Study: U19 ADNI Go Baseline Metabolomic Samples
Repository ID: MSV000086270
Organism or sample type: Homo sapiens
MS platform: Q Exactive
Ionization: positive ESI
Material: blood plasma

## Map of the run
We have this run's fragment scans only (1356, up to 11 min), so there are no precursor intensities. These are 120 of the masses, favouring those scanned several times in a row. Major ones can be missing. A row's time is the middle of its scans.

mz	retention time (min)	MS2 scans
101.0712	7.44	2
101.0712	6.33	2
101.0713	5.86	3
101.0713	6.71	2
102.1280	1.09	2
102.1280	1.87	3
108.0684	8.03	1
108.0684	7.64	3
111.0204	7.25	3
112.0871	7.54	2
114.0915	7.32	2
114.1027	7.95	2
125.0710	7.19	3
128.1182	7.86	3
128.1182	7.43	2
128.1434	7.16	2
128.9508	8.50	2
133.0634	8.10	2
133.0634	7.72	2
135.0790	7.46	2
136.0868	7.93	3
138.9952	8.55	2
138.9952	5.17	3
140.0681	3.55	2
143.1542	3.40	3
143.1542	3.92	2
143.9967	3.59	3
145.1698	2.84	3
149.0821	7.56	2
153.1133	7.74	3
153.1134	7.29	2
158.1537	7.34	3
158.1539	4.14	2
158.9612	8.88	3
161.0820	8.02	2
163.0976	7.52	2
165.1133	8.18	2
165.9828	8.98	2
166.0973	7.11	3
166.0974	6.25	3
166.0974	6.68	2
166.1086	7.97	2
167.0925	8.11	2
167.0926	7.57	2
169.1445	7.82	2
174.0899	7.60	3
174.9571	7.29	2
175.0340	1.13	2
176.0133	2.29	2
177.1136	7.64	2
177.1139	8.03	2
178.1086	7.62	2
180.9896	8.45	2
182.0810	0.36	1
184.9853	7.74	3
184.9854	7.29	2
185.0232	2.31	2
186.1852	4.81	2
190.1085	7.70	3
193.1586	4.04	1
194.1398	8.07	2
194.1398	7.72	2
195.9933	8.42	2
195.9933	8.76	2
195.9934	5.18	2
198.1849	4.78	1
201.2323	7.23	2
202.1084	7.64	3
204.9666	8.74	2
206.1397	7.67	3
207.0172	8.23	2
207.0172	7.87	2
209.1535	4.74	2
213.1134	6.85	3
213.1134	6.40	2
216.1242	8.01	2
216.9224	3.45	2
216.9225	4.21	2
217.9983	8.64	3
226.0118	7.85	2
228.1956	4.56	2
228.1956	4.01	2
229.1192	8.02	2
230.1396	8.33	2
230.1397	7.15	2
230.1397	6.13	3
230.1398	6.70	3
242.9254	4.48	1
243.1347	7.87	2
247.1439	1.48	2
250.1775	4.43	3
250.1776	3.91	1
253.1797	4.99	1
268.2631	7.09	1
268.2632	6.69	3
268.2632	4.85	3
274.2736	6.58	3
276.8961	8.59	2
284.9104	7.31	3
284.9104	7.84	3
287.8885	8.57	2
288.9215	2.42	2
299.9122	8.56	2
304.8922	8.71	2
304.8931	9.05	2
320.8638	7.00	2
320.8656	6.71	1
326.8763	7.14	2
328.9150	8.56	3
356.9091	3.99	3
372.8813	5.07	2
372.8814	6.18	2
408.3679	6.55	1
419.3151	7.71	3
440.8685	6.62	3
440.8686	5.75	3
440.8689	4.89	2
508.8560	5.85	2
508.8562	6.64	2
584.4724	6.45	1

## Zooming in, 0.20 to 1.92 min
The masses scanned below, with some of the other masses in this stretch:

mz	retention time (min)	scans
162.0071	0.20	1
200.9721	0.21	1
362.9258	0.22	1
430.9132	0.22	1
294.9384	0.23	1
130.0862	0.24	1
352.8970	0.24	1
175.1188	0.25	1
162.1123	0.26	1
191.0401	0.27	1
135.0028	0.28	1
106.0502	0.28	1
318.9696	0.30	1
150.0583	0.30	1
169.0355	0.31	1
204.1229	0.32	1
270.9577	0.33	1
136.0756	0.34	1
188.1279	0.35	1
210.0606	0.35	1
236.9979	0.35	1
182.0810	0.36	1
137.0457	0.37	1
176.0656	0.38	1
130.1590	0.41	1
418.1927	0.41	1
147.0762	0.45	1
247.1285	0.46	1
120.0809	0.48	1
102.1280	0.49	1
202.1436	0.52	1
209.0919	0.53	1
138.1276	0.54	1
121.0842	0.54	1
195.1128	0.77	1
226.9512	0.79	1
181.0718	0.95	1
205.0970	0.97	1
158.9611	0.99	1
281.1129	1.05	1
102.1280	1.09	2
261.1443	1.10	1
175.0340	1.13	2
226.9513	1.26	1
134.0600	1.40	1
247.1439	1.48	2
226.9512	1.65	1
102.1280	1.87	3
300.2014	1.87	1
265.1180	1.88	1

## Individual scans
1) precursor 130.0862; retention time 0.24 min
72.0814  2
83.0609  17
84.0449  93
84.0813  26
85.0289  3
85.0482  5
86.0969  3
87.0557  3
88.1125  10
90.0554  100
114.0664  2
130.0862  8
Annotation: C6H12NO2+; most likely C6H11NO2 as [M+H]+. No structure assigned. Class: Carboxylic acids and derivatives.
Ranked candidates for C6H11NO2 [M+H]+: Pipecolic acid, O=C(O)C1CCCCN1 (35%); 2-(prop-1-en-2-ylamino)propanoic acid, C=C(C)NC(C)C(=O)O (7%); something else (58%)
Peak formulas, by exact mass: 84.0449 = C4H6NO+ loss of C2H6O; 84.0813 = C5H10N+ loss of CH2O2; 90.0554 = C3H8NO2+ loss of C3H4; 130.0862 = C6H12NO2+ precursor

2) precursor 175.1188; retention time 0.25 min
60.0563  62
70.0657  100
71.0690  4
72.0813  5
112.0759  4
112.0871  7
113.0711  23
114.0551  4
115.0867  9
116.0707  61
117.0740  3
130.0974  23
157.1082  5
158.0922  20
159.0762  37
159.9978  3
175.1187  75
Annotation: Arginine, NC(N)=NCCCC(N)C(=O)O; C6H14N4O2, [M+H]+. No standard was run. Class: Carboxylic acids and derivatives.
Ranked candidates for C6H14N4O2 [M+H]+: Arginine, NC(N)=NCCCC(N)C(=O)O (93%); something else (7%)
Peak formulas, by exact mass: 70.0657 = C4H8N+ loss of C2H7N3O2; 72.0813 = C4H10N+ loss of C2H5N3O2; 112.0871 = C5H10N3+ loss of CH5NO2; 113.0711 = C5H9N2O+ loss of CH6N2O; 115.0867 = C5H11N2O+ loss of CH4N2O; 116.0707 = C5H10NO2+ (piece *CCCC(N)C(=O)O); 130.0974 = C5H12N3O+ loss of CH3NO; 157.1082 = C6H13N4O+ loss of H2O; 158.0922 = C6H12N3O2+ loss of NH3; 175.1187 = C6H15N4O2+ precursor

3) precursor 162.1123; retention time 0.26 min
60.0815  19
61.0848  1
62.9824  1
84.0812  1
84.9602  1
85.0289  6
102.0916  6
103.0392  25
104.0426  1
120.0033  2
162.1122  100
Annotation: The ion is C7H16NO3+.
Peak formulas, by exact mass: 60.0815 = C3H10N+ loss of C4H6O3; 85.0289 = C4H5O2+; 102.0916 = C5H12NO+ loss of C2H4O2; 103.0392 = C4H7O3+ loss of C3H9N; 162.1122 = C7H16NO3+ precursor

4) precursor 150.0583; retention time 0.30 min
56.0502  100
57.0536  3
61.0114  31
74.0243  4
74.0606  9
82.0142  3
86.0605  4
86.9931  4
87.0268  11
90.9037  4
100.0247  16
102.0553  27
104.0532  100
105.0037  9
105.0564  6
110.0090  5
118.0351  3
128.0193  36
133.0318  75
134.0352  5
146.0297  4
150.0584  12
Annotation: [M+H]+, C5H11NO2S, CSCCC(N)C(=O)O, Methionine [level 2] A positional isomer or stereoisomer could give the same spectrum. Class: Organic acids and derivatives > Carboxylic acids and derivatives.
Peak formulas, by exact mass: 56.0502 = C3H6N+ loss of C2H6O2S; 61.0114 = C2H5S+ loss of C3H7NO2; 74.0243 = C2H4NO2+ loss of C3H8S; 74.0606 = C3H8NO+ loss of C2H4OS; 87.0268 = C4H7S+ loss of CH5NO2; 102.0553 = C4H8NO2+ loss of CH4S; 104.0532 = C4H10NS+ loss of CH2O2; 133.0318 = C5H9O2S+ loss of NH3; 150.0584 = C5H12NO2S+ precursor

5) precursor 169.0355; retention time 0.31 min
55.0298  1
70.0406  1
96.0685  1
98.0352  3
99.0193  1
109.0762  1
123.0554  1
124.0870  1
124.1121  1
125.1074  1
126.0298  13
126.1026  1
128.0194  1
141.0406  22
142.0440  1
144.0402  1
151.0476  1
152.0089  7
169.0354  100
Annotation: Level 2: Uric acid | C5H4N4O3 | [M+H]+ | c12[nH]c(=O)[nH]c1[nH]c(=O)[nH]c2=O.
Peak formulas, by exact mass: 98.0352 = C3H4N3O+ loss of C2HNO2; 99.0193 = C3H3N2O2+ loss of C2H2N2O; 126.0298 = C4H4N3O2+ loss of HNCO; 141.0406 = C4H5N4O2+ loss of CO; 169.0354 = C5H5N4O3+ precursor

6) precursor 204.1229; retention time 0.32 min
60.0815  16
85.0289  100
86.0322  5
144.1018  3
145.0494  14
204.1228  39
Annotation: Level 2: Acetylcarnitine | C9H18NO4 | [M]+ | CC(=O)OC(CC(=O)O)C[N+](C)(C)C In shorthand, CAR 2:0. Belongs to Lipids and lipid-like molecules / Fatty Acyls.
Peak formulas, by exact mass: 60.0815 = C3H10N+ protonated trimethylamine; 85.0289 = C4H5O2+ acylcarnitine marker; 144.1018 = C7H14NO2+ loss of C2H4O2; 145.0494 = C6H9O4+ (piece *CC(CC(=O)O)OC(C)=O); 204.1228 = C9H18NO4+ precursor

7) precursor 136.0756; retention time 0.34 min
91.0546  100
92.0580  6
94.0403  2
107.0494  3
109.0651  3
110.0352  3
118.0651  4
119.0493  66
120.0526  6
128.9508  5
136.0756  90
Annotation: The ion is C8H10NO+. May be an in-source fragment.
Peak formulas, by exact mass: 91.0546 = C7H7+ loss of CH3NO; 119.0493 = C8H7O+ loss of NH3; 136.0756 = C8H10NO+ precursor

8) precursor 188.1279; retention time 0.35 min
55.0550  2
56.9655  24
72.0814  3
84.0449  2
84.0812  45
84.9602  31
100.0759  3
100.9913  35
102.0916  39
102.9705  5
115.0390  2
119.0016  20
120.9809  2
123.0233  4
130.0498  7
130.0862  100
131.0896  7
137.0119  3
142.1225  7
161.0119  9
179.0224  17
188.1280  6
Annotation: C9H18NO3+; most likely C9H17NO3 as [M+H]+. No structure assigned. Class: Carboxylic acids and derivatives.
Ranked candidates for C9H17NO3 [M+H]+: CC(=O)CC(C)NC(C)(C)C(=O)O (8%); CCC(NC(C)CC(C)=O)C(=O)O (in silico) (7%); 3-methyl-2-(3-oxobutylamino)butanoic acid, CC(=O)CCNC(C(=O)O)C(C)C (6%); something else (79%)
Peak formulas, by exact mass: 84.0812 = C5H10N+ loss of C4H8O3; 102.0916 = C5H12NO+ loss of C4H6O2; 130.0498 = C5H8NO3+ loss of C4H10; 130.0862 = C6H12NO2+ loss of C3H6O; 142.1225 = C8H16NO+ loss of CH2O2; 188.1280 = C9H18NO3+ precursor

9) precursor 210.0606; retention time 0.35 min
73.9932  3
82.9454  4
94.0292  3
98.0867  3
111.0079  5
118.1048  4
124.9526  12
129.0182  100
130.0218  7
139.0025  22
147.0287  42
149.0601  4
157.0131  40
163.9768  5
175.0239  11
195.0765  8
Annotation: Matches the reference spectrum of Citric acid. Formula C6H8O7, ion [M+NH4]+, structure O=C(O)CC(O)(CC(=O)O)C(=O)O. (Organic acids and derivatives > Carboxylic acids and derivatives).
Peak formulas, by exact mass: 111.0079 = C5H3O3+; 129.0182 = C5H5O4+; 147.0287 = C5H7O5+ loss of CH5NO2; 157.0131 = C6H5O5+ loss of 2 H2O + NH3; 175.0239 = C6H7O6+ loss of H2O + NH3

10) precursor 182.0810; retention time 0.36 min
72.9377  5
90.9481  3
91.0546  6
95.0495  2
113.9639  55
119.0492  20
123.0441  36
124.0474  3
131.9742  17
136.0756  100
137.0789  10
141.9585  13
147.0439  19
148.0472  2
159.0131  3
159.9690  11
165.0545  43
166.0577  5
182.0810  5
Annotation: Tyrosine, NC(Cc1ccc(O)cc1)C(=O)O; C9H11NO3, [M+H]+. No standard was run. Class: Carboxylic acids and derivatives.
Ranked candidates for C9H11NO3 [M+H]+: Tyrosine, NC(Cc1ccc(O)cc1)C(=O)O (94%); something else (6%)
Peak formulas, by exact mass: 91.0546 = C7H7+ benzyl/tropylium; 119.0492 = C8H7O+ loss of CH5NO2; 123.0441 = C7H7O2+ loss of C2H5NO; 136.0756 = C8H10NO+ tyrosine immonium; 147.0439 = C9H7O2+ loss of H2O + NH3; 165.0545 = C9H9O3+ loss of NH3; 182.0810 = C9H12NO3+ precursor

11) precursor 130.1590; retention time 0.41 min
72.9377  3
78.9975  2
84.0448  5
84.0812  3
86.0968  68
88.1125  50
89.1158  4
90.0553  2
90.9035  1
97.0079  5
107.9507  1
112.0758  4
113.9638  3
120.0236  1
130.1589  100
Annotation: The ion is C8H20N+. Class: Organonitrogen compounds.
Peak formulas, by exact mass: 86.0968 = C5H12N+ loss of C3H8; 88.1125 = C5H14N+ loss of C3H6; 130.1589 = C8H20N+ precursor

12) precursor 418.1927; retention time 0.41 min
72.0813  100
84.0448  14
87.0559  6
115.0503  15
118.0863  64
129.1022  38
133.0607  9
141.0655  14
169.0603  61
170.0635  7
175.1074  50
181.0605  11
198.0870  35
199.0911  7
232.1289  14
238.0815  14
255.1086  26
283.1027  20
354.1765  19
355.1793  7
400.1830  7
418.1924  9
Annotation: C16H28N5O8+; most likely C16H27N5O8 as [M+H]+. No structure assigned. Class: Polypeptides.
Ranked candidates for C16H27N5O8 [M+H]+: CC(C)C(NC(=O)CNC(=O)CNC(=O)CNC(=O)C(N)CCC(=O)O)C(=O)O (in silico) (21%); something else (79%)
Peak formulas, by exact mass: 72.0813 = C4H10N+; 84.0448 = C4H6NO+; 87.0559 = C3H7N2O+; 115.0503 = C4H7N2O2+; 118.0863 = C5H12NO2+; 129.1022 = C6H13N2O+; 133.0607 = C4H9N2O3+; 141.0655 = C6H9N2O2+; 169.0603 = C7H9N2O3+; 175.1074 = C7H15N2O3+; 181.0605 = C8H9N2O3+; 198.0870 = C8H12N3O3+; 232.1289 = C9H18N3O4+ loss of C7H10N2O4; 238.0815 = C10H12N3O4+ loss of C6H16N2O4; 255.1086 = C10H15N4O4+ loss of C6H13NO4; 354.1765 = C15H24N5O5+ loss of CH2O2 + H2O; 400.1830 = C16H26N5O7+ loss of H2O; 418.1924 = C16H28N5O8+ precursor

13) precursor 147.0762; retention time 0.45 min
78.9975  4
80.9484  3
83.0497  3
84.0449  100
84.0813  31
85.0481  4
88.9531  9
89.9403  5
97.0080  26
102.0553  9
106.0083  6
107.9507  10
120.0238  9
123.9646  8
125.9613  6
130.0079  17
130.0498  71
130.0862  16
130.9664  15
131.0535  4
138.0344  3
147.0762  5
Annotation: Glutamine, NC(=O)CCC(N)C(=O)O; C5H10N2O3, [M+H]+. No standard was run. Class: Carboxylic acids and derivatives.
Ranked candidates for C5H10N2O3 [M+H]+: Glutamine, NC(=O)CCC(N)C(=O)O (94%); something else (6%)
Peak formulas, by exact mass: 84.0449 = C4H6NO+ loss of CH5NO2; 102.0553 = C4H8NO2+ loss of CH3NO; 130.0498 = C5H8NO3+ loss of NH3; 147.0762 = C5H11N2O3+ precursor

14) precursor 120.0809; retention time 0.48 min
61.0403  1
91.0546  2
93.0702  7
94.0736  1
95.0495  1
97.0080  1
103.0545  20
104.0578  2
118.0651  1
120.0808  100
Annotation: The ion is C8H10N+.
Peak formulas, by exact mass: 91.0546 = C7H7+ loss of CH3N; 93.0702 = C7H9+ loss of HCN; 103.0545 = C8H7+ loss of NH3; 120.0808 = C8H10N+ precursor

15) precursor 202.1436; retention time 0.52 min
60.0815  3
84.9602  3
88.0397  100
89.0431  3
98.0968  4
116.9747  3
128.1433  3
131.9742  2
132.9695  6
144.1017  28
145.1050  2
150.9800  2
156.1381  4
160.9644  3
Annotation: C10H20NO3+; most likely C10H19NO3 as [M+H]+. No structure assigned. Class: Carboxylic acids and derivatives.
Ranked candidates for C10H19NO3 [M+H]+: CC(=O)CCNC(CC(C)C)C(=O)O (in silico) (21%); something else (79%)
Peak formulas, by exact mass: 88.0397 = C3H6NO2+ loss of C7H14O; 98.0968 = C6H12N+ loss of C4H8O3; 144.1017 = C7H14NO2+ loss of C3H6O; 156.1381 = C9H18NO+ loss of CH2O2

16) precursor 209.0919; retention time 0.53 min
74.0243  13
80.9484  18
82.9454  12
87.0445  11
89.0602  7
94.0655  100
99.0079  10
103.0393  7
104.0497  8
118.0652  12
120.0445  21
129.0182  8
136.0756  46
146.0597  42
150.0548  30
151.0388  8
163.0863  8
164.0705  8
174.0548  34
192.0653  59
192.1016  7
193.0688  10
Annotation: [M+H]+ of C10H12N2O3. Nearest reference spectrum Kynurenine, Nc1ccccc1C(=O)CC(N)C(=O)O; the fit is partial, so an isomer is as likely. Belongs to Organic oxygen compounds > Organooxygen compounds.
Peak formulas, by exact mass: 74.0243 = C2H4NO2+ loss of C8H9NO; 94.0655 = C6H8N+ loss of C4H5NO3; 99.0079 = C4H3O3+ loss of C6H10N2; 104.0497 = C7H6N+ loss of C3H7NO3; 118.0652 = C8H8N+ loss of C2H5NO3; 120.0445 = C7H6NO+ loss of C3H7NO2; 136.0756 = C8H10NO+ loss of C2H3NO2; 146.0597 = C9H8NO+ loss of CH5NO2; 150.0548 = C8H8NO2+ loss of C2H5NO; 163.0863 = C9H11N2O+ loss of CH2O2; 164.0705 = C9H10NO2+ loss of CH3NO; 174.0548 = C10H8NO2+ loss of H2O + NH3; 192.0653 = C10H10NO3+ loss of NH3

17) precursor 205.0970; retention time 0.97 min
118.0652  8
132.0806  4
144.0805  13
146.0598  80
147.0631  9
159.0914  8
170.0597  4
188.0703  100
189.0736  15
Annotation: Neutral formula C11H12N2O2 ([M+H]+); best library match Tryptophan, SMILES c1ccc2[nH]cc(CC(N)C(=O)O)c2c1. Alternative with the same formula: O=C(O)CNCc1c[nH]c2ccccc12. (Organoheterocyclic compounds > Indoles and derivatives).
Peak formulas, by exact mass: 118.0652 = C8H8N+ loss of C3H5NO2; 132.0806 = C9H10N+ loss of C2H3NO2; 144.0805 = C10H10N+ loss of CH3NO2; 146.0598 = C9H8NO+ loss of C2H5NO; 159.0914 = C10H11N2+ loss of CH2O2; 170.0597 = C11H8NO+ loss of H2O + NH3; 188.0703 = C11H10NO2+ loss of NH3

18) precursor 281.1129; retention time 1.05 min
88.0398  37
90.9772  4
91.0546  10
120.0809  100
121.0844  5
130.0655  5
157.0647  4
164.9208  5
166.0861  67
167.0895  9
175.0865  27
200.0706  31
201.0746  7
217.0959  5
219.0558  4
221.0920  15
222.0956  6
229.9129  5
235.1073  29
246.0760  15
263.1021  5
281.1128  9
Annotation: Putatively Asp-Phe (C13H16N2O5, [M+H]+): NC(CC(=O)O)C(O)=NC(Cc1ccccc1)C(=O)O.
Peak formulas, by exact mass: 88.0398 = C3H6NO2+ loss of C10H11NO3; 91.0546 = C7H7+ benzyl/tropylium; 120.0809 = C8H10N+ phenylalanine immonium; 130.0655 = C9H8N+ loss of C4H9NO5; 157.0647 = C11H9O+ loss of C2H8N2O4; 166.0861 = C9H12NO2+ loss of C4H5NO3; 175.0865 = C10H11N2O+ loss of C3H6O4; 200.0706 = C12H10NO2+; 221.0920 = C11H13N2O3+ (piece *C(N)C(O)=NC(Cc1ccccc1)C(=O)O); 235.1073 = C12H15N2O3+ loss of CH2O2; 246.0760 = C13H12NO4+ loss of H2O + NH3; 263.1021 = C13H15N2O4+ loss of H2O; 281.1128 = C13H17N2O5+ precursor

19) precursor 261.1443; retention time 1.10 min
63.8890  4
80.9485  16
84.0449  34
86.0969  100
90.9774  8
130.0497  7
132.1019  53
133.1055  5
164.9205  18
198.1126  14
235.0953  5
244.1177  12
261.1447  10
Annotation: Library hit: gamma-Glutamylleucine; C11H20N2O5; [M+H]+; CC(C)CC(NC(=O)CCC(N)C(=O)O)C(=O)O. Stereochemistry is not determined. (Carboxylic acids and derivatives).
Peak formulas, by exact mass: 84.0449 = C4H6NO+ loss of C7H15NO4; 86.0969 = C5H12N+ loss of C6H9NO5; 130.0497 = C5H8NO3+ loss of C6H13NO2; 132.1019 = C6H14NO2+ loss of C5H7NO3; 198.1126 = C10H16NO3+ loss of CH5NO2; 244.1177 = C11H18NO5+ loss of NH3; 261.1447 = C11H21N2O5+ precursor

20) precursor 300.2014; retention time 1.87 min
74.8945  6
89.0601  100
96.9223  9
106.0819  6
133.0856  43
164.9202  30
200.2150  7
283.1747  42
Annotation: Hexaethylene glycol, OCCOCCOCCOCCOCCOCCO; C12H26O7, [M+NH4]+. No standard was run.
Ranked candidates for C12H26O7 [M+NH4]+: Hexaethylene glycol, OCCOCCOCCOCCOCCOCCO (96%); something else (4%)
Peak formulas, by exact mass: 89.0601 = C4H9O2+ (piece *CCOCCO); 133.0856 = C6H13O3+ (piece *CCOCCOCCO); 283.1747 = C12H27O7+ loss of NH3

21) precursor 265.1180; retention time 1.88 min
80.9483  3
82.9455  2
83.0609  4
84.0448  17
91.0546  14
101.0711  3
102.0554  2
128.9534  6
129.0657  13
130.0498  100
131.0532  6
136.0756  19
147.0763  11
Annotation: Putatively Phenylacetylglutamine (C13H16N2O4, [M+H]+): NC(=O)CCC(NC(=O)Cc1ccccc1)C(=O)O. (Carboxylic acids and derivatives).
Peak formulas, by exact mass: 83.0609 = C4H7N2+ loss of C9H10O4; 84.0448 = C4H6NO+ loss of C9H11NO3; 91.0546 = C7H7+ benzyl/tropylium; 101.0711 = C4H9N2O+ loss of C9H8O3; 102.0554 = C4H8NO2+ loss of C9H9NO2; 129.0657 = C5H9N2O2+ loss of C8H8O2; 130.0498 = C5H8NO3+ (piece *C(CCC(N)=O)C(=O)O); 136.0756 = C8H10NO+ (piece *NC(=O)Cc1ccccc1); 147.0763 = C5H11N2O3+ (piece *NC(CCC(N)=O)C(=O)O)

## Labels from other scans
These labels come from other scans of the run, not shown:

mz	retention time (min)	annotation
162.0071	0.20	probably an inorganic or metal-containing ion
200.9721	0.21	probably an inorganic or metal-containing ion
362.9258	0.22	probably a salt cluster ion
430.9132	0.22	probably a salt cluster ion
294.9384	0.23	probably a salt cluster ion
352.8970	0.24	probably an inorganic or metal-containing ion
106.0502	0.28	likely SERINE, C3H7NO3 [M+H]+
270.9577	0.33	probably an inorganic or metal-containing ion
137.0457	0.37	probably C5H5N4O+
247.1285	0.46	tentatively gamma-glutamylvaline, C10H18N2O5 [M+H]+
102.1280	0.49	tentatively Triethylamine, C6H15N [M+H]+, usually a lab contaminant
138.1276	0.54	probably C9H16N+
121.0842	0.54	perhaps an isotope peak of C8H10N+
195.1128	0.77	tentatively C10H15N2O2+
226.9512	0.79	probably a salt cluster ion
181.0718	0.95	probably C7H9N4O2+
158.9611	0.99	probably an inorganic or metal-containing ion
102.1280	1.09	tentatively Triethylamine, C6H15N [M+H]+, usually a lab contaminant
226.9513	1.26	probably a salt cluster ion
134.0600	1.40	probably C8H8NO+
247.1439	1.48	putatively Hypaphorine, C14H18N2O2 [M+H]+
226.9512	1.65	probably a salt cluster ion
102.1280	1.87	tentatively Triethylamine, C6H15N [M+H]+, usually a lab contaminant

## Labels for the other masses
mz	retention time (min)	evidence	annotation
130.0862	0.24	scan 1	probably C6H11NO2 [M+H]+
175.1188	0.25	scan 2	Arginine, C6H14N4O2 [M+H]+
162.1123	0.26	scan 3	C7H16NO3+
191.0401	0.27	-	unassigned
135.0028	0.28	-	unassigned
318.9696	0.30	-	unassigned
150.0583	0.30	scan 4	putatively Methionine, C5H11NO2S [M+H]+
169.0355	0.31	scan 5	putatively Uric acid, C5H4N4O3 [M+H]+
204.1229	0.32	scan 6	putatively Acetylcarnitine, C9H18NO4 [M]+
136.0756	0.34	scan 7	C8H10NO+
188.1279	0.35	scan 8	probably C9H17NO3 [M+H]+
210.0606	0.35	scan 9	putatively Citric acid, C6H8O7 [M+NH4]+
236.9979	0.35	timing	probably [M+2Na-H]+ of the molecule that gives 210.0606 (putatively Citric acid)
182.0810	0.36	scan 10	Tyrosine, C9H11NO3 [M+H]+
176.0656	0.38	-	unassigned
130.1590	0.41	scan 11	C8H20N+
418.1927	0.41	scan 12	probably C16H27N5O8 [M+H]+
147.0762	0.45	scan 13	Glutamine, C5H10N2O3 [M+H]+
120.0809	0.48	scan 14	C8H10N+
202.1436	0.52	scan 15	probably C10H19NO3 [M+H]+
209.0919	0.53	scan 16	tentatively Kynurenine or an isomer, C10H12N2O3 [M+H]+
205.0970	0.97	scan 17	putatively Tryptophan or an isomer, C11H12N2O2 [M+H]+
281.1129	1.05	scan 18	putatively Asp-Phe, C13H16N2O5 [M+H]+
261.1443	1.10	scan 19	putatively gamma-Glutamylleucine or an isomer, C11H20N2O5 [M+H]+
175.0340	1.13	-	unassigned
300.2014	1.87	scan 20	Hexaethylene glycol, C12H26O7 [M+NH4]+, usually a lab contaminant
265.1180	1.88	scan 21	putatively Phenylacetylglutamine, C13H16N2O4 [M+H]+

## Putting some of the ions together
- At 0.35 min, 2 masses probably come from one molecule, putatively Citric acid (C6H8O7): 210.0606 [M+NH4]+ and 236.9979 [M+2Na-H]+.